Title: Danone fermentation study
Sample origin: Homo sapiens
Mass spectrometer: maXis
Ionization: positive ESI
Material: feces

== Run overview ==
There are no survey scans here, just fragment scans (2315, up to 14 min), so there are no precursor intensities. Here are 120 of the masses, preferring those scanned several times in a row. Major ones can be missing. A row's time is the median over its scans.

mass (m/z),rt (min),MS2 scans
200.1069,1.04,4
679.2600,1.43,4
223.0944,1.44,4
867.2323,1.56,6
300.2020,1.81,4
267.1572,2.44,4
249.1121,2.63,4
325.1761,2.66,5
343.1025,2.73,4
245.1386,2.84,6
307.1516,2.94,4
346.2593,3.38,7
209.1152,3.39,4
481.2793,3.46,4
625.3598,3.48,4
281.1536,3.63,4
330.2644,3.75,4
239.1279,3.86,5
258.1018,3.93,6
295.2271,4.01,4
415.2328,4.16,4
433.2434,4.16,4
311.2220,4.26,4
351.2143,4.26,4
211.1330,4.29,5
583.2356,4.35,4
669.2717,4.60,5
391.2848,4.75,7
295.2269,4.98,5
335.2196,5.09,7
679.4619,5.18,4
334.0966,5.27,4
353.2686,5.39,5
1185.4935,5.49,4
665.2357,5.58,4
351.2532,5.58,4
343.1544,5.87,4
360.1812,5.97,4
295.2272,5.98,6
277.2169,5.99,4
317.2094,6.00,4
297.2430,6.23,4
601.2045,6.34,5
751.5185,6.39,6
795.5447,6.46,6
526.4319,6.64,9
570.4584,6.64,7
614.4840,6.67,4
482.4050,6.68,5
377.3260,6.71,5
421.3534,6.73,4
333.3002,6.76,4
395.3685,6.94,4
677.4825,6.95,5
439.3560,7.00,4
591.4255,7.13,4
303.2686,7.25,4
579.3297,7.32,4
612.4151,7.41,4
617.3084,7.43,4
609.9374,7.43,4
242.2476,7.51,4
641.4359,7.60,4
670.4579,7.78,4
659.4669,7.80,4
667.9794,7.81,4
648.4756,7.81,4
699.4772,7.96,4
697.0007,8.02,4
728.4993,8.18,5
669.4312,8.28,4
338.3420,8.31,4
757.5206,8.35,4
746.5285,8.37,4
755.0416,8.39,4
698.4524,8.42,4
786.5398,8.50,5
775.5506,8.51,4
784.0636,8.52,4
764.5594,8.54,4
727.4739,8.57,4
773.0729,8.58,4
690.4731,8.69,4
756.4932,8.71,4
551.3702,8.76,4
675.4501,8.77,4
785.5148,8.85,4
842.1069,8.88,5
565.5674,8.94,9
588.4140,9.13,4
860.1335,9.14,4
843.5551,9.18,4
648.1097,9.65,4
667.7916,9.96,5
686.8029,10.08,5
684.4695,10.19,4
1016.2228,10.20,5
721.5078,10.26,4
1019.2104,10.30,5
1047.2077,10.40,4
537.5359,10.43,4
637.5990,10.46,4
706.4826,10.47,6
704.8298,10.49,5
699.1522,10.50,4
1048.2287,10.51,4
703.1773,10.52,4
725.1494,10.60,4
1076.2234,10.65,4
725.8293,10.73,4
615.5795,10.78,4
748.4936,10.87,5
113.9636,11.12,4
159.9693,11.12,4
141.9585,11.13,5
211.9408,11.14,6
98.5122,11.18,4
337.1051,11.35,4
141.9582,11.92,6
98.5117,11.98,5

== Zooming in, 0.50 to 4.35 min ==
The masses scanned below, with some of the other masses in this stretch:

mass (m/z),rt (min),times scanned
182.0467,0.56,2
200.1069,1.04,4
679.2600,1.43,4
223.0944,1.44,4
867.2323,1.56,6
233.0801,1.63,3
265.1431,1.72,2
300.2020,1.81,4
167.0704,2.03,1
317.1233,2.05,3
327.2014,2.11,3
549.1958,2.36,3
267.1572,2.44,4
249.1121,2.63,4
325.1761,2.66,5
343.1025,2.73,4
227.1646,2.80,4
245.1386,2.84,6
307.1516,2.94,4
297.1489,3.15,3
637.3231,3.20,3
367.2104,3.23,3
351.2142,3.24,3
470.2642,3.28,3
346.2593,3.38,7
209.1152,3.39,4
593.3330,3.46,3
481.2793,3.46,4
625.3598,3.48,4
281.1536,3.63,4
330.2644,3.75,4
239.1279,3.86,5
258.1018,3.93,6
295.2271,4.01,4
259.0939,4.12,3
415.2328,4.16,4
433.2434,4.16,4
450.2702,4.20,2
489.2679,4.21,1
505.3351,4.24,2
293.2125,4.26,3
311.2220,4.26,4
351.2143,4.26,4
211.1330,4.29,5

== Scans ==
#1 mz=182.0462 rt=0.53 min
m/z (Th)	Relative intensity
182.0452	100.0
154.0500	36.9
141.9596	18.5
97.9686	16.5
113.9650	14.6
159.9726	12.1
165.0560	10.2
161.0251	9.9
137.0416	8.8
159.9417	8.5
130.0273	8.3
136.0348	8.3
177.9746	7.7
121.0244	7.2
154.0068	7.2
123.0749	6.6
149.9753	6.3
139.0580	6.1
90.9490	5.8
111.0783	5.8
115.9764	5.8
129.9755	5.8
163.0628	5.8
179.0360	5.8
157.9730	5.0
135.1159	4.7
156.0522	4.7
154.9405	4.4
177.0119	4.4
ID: Neutral losses: CO to 154.0500. By mass alone: 154.0500 C7H8NO3+.

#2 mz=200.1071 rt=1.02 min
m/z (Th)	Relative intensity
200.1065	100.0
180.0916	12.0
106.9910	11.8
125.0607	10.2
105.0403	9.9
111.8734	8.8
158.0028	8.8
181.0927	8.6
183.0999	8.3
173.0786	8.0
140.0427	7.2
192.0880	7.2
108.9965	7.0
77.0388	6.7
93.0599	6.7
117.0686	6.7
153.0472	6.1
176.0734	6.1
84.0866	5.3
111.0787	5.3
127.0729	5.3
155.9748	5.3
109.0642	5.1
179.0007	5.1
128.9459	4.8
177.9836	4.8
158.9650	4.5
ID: Tentative composition C13H14NO+. This scan alone may not settle the call.

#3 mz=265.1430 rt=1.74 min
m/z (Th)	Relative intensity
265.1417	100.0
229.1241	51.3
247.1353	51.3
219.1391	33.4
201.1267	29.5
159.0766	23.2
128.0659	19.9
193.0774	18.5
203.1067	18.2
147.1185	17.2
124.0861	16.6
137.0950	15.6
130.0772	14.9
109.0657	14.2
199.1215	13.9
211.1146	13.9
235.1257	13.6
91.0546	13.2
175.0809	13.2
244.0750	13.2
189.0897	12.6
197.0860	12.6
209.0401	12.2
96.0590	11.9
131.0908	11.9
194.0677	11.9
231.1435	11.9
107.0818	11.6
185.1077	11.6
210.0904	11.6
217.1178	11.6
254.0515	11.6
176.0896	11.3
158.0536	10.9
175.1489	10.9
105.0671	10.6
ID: The ion is C15H21O4+.

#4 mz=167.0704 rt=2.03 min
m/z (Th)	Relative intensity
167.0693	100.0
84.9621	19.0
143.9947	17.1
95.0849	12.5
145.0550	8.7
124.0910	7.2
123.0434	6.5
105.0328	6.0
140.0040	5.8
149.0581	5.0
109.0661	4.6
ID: Ion C9H11O3+, likely [M+H]+ of C9H10O3; structure open.

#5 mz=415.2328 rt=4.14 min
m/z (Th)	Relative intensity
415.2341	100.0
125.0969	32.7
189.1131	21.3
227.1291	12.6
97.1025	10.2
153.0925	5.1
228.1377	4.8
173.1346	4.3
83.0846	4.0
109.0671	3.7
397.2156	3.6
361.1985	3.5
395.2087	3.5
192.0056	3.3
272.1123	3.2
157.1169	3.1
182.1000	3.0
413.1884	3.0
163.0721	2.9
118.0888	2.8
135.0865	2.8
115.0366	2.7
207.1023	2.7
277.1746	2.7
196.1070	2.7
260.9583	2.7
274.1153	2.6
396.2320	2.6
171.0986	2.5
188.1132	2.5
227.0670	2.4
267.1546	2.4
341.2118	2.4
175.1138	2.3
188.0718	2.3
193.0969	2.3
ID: The ion is C21H35O8+. This scan alone may not settle the call.
Peak assignments: 83.0846 C6H11+ | 125.0969 C8H13O+ | 189.1131 C9H17O4+ | 207.1023 C12H15O3+ | 415.2341 C21H35O8+ (precursor)

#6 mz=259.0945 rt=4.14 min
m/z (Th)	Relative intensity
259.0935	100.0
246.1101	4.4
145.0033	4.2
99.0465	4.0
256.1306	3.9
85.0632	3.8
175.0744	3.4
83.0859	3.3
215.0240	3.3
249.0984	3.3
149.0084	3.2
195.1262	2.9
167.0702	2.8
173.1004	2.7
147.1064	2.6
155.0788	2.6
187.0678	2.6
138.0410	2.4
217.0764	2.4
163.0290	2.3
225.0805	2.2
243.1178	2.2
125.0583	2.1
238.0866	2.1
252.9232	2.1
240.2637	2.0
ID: Tentative composition C13H16NaO4+. This scan alone may not settle the call.

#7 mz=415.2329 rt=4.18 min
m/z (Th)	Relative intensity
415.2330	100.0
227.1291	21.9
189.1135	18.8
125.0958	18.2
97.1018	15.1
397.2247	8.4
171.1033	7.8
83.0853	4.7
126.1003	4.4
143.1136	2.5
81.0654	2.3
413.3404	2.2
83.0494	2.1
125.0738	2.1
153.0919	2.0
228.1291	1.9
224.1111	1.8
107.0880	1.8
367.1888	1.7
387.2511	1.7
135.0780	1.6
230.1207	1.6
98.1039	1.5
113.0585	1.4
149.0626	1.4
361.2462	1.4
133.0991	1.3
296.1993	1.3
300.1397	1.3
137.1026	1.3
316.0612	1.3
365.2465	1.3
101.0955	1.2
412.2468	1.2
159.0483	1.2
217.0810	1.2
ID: The ion is C21H35O8+. This scan alone may not settle the call.

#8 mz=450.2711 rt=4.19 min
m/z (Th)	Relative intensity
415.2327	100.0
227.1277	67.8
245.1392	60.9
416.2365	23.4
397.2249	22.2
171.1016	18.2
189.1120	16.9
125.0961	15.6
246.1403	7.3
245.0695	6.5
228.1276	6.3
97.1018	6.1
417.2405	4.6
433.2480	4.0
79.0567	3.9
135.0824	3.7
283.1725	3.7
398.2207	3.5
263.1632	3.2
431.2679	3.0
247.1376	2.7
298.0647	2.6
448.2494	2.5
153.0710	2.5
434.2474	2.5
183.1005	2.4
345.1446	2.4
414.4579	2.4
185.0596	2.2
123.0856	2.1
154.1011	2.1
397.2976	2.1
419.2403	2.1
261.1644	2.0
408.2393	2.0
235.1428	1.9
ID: Tentative composition C21H40NO9+.
Peak assignments: 97.1018 C7H13+ | 125.0961 C8H13O+ | 171.1016 C9H15O3+ | 189.1120 C9H17O4+ | 227.1277 C12H19O4+ | 245.1392 C12H21O5+ | 415.2327 C21H35O8+

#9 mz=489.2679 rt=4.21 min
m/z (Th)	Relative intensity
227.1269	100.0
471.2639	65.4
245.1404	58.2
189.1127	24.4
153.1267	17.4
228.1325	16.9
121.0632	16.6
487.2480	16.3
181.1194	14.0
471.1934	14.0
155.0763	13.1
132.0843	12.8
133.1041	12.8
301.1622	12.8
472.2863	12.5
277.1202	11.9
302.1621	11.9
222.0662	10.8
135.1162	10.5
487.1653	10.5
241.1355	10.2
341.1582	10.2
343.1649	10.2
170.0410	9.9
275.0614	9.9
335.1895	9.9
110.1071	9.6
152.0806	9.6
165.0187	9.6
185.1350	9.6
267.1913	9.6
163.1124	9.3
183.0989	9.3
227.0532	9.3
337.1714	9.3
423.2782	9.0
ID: Possibly a dimer of the ion at 245.1404. By mass alone: 163.1124 C11H15O+, 135.1162 C10H15+.

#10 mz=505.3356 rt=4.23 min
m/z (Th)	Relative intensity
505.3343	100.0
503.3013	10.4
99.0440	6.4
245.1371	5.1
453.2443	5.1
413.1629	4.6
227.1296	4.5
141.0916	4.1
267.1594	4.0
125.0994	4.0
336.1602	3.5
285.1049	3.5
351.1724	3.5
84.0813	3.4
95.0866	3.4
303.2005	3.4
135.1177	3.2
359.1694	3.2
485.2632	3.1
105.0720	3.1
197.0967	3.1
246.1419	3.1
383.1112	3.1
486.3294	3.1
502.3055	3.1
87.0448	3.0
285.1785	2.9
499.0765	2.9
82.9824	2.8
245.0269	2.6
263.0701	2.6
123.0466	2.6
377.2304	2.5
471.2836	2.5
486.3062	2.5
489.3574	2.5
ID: By mass alone: 141.0916 C8H13O2+, 87.0448 C4H7O2+, 84.0813 C5H10N+. Possible markers: 84.0813 (lysine or pipecolate immonium).

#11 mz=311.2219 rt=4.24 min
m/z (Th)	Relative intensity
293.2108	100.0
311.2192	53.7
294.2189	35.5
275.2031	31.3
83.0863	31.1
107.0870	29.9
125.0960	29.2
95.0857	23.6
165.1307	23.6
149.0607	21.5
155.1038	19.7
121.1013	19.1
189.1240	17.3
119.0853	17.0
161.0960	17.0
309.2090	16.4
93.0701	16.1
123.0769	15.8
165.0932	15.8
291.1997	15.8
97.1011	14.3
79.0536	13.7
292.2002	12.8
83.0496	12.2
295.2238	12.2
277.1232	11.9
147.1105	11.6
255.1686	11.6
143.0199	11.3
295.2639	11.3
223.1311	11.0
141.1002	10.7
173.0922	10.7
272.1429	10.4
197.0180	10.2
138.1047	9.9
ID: Neutral losses: H2O to 293.2108. By mass alone: 121.1013 C9H13+, 119.0853 C9H11+, 97.1011 C7H13+, 95.0857 C7H11+, 93.0701 C7H9+, 83.0863 C6H11+, 83.0496 C5H7O+, 79.0536 C6H7+.

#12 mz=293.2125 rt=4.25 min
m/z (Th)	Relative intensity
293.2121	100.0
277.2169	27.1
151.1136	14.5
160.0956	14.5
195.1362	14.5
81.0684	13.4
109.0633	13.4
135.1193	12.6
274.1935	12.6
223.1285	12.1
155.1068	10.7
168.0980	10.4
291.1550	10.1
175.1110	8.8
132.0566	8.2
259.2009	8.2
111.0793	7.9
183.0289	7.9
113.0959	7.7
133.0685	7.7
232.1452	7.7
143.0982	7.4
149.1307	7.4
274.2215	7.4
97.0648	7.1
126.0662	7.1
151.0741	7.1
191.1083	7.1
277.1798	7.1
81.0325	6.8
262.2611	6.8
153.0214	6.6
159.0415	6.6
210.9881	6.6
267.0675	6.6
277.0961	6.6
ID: The ion is C18H29O3+. This scan alone may not settle the call.

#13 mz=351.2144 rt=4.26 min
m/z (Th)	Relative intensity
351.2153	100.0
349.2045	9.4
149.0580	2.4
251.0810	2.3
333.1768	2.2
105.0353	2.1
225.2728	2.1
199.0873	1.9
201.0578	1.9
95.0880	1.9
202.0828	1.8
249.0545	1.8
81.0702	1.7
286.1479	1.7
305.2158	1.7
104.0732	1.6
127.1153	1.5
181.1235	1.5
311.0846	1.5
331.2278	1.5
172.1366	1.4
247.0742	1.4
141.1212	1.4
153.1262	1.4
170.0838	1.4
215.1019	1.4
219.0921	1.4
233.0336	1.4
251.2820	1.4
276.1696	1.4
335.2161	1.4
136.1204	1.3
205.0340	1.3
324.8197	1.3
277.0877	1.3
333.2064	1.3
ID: Tentative composition C20H31O5+. This scan alone may not settle the call.

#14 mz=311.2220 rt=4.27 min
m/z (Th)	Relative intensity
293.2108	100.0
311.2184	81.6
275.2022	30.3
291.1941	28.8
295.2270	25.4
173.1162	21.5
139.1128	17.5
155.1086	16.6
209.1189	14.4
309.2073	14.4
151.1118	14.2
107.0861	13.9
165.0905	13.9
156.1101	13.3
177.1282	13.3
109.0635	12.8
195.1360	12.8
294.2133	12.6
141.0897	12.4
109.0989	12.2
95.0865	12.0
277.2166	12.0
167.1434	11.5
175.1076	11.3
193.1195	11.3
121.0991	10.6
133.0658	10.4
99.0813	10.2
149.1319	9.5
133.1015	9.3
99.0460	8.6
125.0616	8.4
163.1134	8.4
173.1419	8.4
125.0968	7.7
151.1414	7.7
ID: Neutral losses: H2O to 293.2108. By mass alone: 167.1434 C11H19O+, 151.1118 C10H15O+, 149.1319 C11H17+, 133.1015 C10H13+, 125.0968 C8H13O+, 107.0861 C8H11+, 99.0813 C6H11O+.

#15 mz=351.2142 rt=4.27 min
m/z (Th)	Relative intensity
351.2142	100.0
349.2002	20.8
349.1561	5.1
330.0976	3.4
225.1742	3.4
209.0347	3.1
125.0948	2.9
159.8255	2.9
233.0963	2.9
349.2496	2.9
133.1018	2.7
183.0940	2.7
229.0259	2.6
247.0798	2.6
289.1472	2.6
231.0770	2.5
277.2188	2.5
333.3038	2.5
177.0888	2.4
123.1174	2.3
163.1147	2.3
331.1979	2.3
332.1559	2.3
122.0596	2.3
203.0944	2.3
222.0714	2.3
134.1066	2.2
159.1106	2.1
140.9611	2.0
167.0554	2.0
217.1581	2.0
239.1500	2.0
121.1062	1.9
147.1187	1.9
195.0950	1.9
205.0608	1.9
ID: Tentative composition C18H32NaO5+. Another ion of the same compound would help confirm this.

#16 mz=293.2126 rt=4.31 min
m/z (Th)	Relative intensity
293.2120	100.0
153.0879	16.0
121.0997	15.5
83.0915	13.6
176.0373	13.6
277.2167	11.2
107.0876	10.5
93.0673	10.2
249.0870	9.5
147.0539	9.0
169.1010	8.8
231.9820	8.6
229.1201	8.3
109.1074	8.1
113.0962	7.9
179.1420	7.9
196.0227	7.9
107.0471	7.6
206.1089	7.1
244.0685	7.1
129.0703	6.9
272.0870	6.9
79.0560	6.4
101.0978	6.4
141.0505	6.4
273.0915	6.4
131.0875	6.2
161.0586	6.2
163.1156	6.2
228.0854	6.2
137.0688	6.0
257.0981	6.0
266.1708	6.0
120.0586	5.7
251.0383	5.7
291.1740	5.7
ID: Tentative composition C18H29O3+. This scan alone may not settle the call.

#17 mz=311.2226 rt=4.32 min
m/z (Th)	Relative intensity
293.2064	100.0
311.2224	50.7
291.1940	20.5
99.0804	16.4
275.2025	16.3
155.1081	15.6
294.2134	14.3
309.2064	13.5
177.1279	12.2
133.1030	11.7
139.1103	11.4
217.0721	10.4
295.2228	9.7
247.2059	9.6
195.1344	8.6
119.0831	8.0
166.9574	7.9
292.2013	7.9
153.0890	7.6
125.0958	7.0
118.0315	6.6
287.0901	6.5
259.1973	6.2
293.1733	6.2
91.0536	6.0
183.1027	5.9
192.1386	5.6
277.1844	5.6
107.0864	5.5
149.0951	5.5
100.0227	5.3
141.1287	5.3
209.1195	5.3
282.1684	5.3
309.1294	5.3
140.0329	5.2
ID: Ion C18H31O4+, likely [M+H]+ of C18H30O4; structure open.

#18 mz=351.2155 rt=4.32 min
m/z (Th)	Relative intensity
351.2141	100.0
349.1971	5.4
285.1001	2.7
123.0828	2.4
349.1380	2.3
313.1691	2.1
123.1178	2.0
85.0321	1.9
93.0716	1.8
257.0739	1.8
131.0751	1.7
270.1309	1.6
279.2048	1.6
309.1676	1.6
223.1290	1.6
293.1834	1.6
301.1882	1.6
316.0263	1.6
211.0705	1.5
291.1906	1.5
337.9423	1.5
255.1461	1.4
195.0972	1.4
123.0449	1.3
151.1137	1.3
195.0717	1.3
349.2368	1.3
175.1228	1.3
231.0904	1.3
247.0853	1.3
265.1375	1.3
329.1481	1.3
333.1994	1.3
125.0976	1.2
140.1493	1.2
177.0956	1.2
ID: Neutral losses: C3H6 to 309.1676. By mass alone: 123.0449 C7H7O2+.

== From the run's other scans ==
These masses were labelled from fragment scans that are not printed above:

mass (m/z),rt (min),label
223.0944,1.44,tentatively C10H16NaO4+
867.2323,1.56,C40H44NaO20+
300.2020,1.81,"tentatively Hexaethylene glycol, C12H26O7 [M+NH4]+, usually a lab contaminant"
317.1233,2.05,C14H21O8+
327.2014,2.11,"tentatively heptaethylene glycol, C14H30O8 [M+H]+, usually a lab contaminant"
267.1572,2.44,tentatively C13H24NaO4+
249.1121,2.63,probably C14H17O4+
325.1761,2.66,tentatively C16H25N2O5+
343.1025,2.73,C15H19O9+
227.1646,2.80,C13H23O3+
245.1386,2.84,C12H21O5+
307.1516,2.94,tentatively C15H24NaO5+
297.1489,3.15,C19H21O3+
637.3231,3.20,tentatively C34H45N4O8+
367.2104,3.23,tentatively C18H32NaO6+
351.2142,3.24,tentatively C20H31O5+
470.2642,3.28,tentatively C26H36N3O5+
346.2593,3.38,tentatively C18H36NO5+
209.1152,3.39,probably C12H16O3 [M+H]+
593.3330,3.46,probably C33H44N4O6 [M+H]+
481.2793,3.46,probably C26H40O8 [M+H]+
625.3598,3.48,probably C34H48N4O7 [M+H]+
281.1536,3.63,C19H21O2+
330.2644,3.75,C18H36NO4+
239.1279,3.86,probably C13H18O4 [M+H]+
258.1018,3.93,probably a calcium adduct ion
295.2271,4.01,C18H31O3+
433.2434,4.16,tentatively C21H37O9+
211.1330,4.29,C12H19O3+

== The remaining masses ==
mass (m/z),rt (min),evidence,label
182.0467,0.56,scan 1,not assigned
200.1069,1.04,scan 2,tentatively C13H14NO+
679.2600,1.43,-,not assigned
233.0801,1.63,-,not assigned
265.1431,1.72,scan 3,probably C15H21O4+
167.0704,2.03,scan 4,probably C9H10O3 [M+H]+
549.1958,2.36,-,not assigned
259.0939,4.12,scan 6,tentatively C13H16NaO4+
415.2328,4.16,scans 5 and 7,probably C21H35O8+
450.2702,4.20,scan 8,tentatively C21H40NO9+
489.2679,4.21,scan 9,not assigned
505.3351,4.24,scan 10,not assigned
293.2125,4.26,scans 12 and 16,probably C18H29O3+
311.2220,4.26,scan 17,probably C18H30O4 [M+H]+
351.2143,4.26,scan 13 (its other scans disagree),tentatively C20H31O5+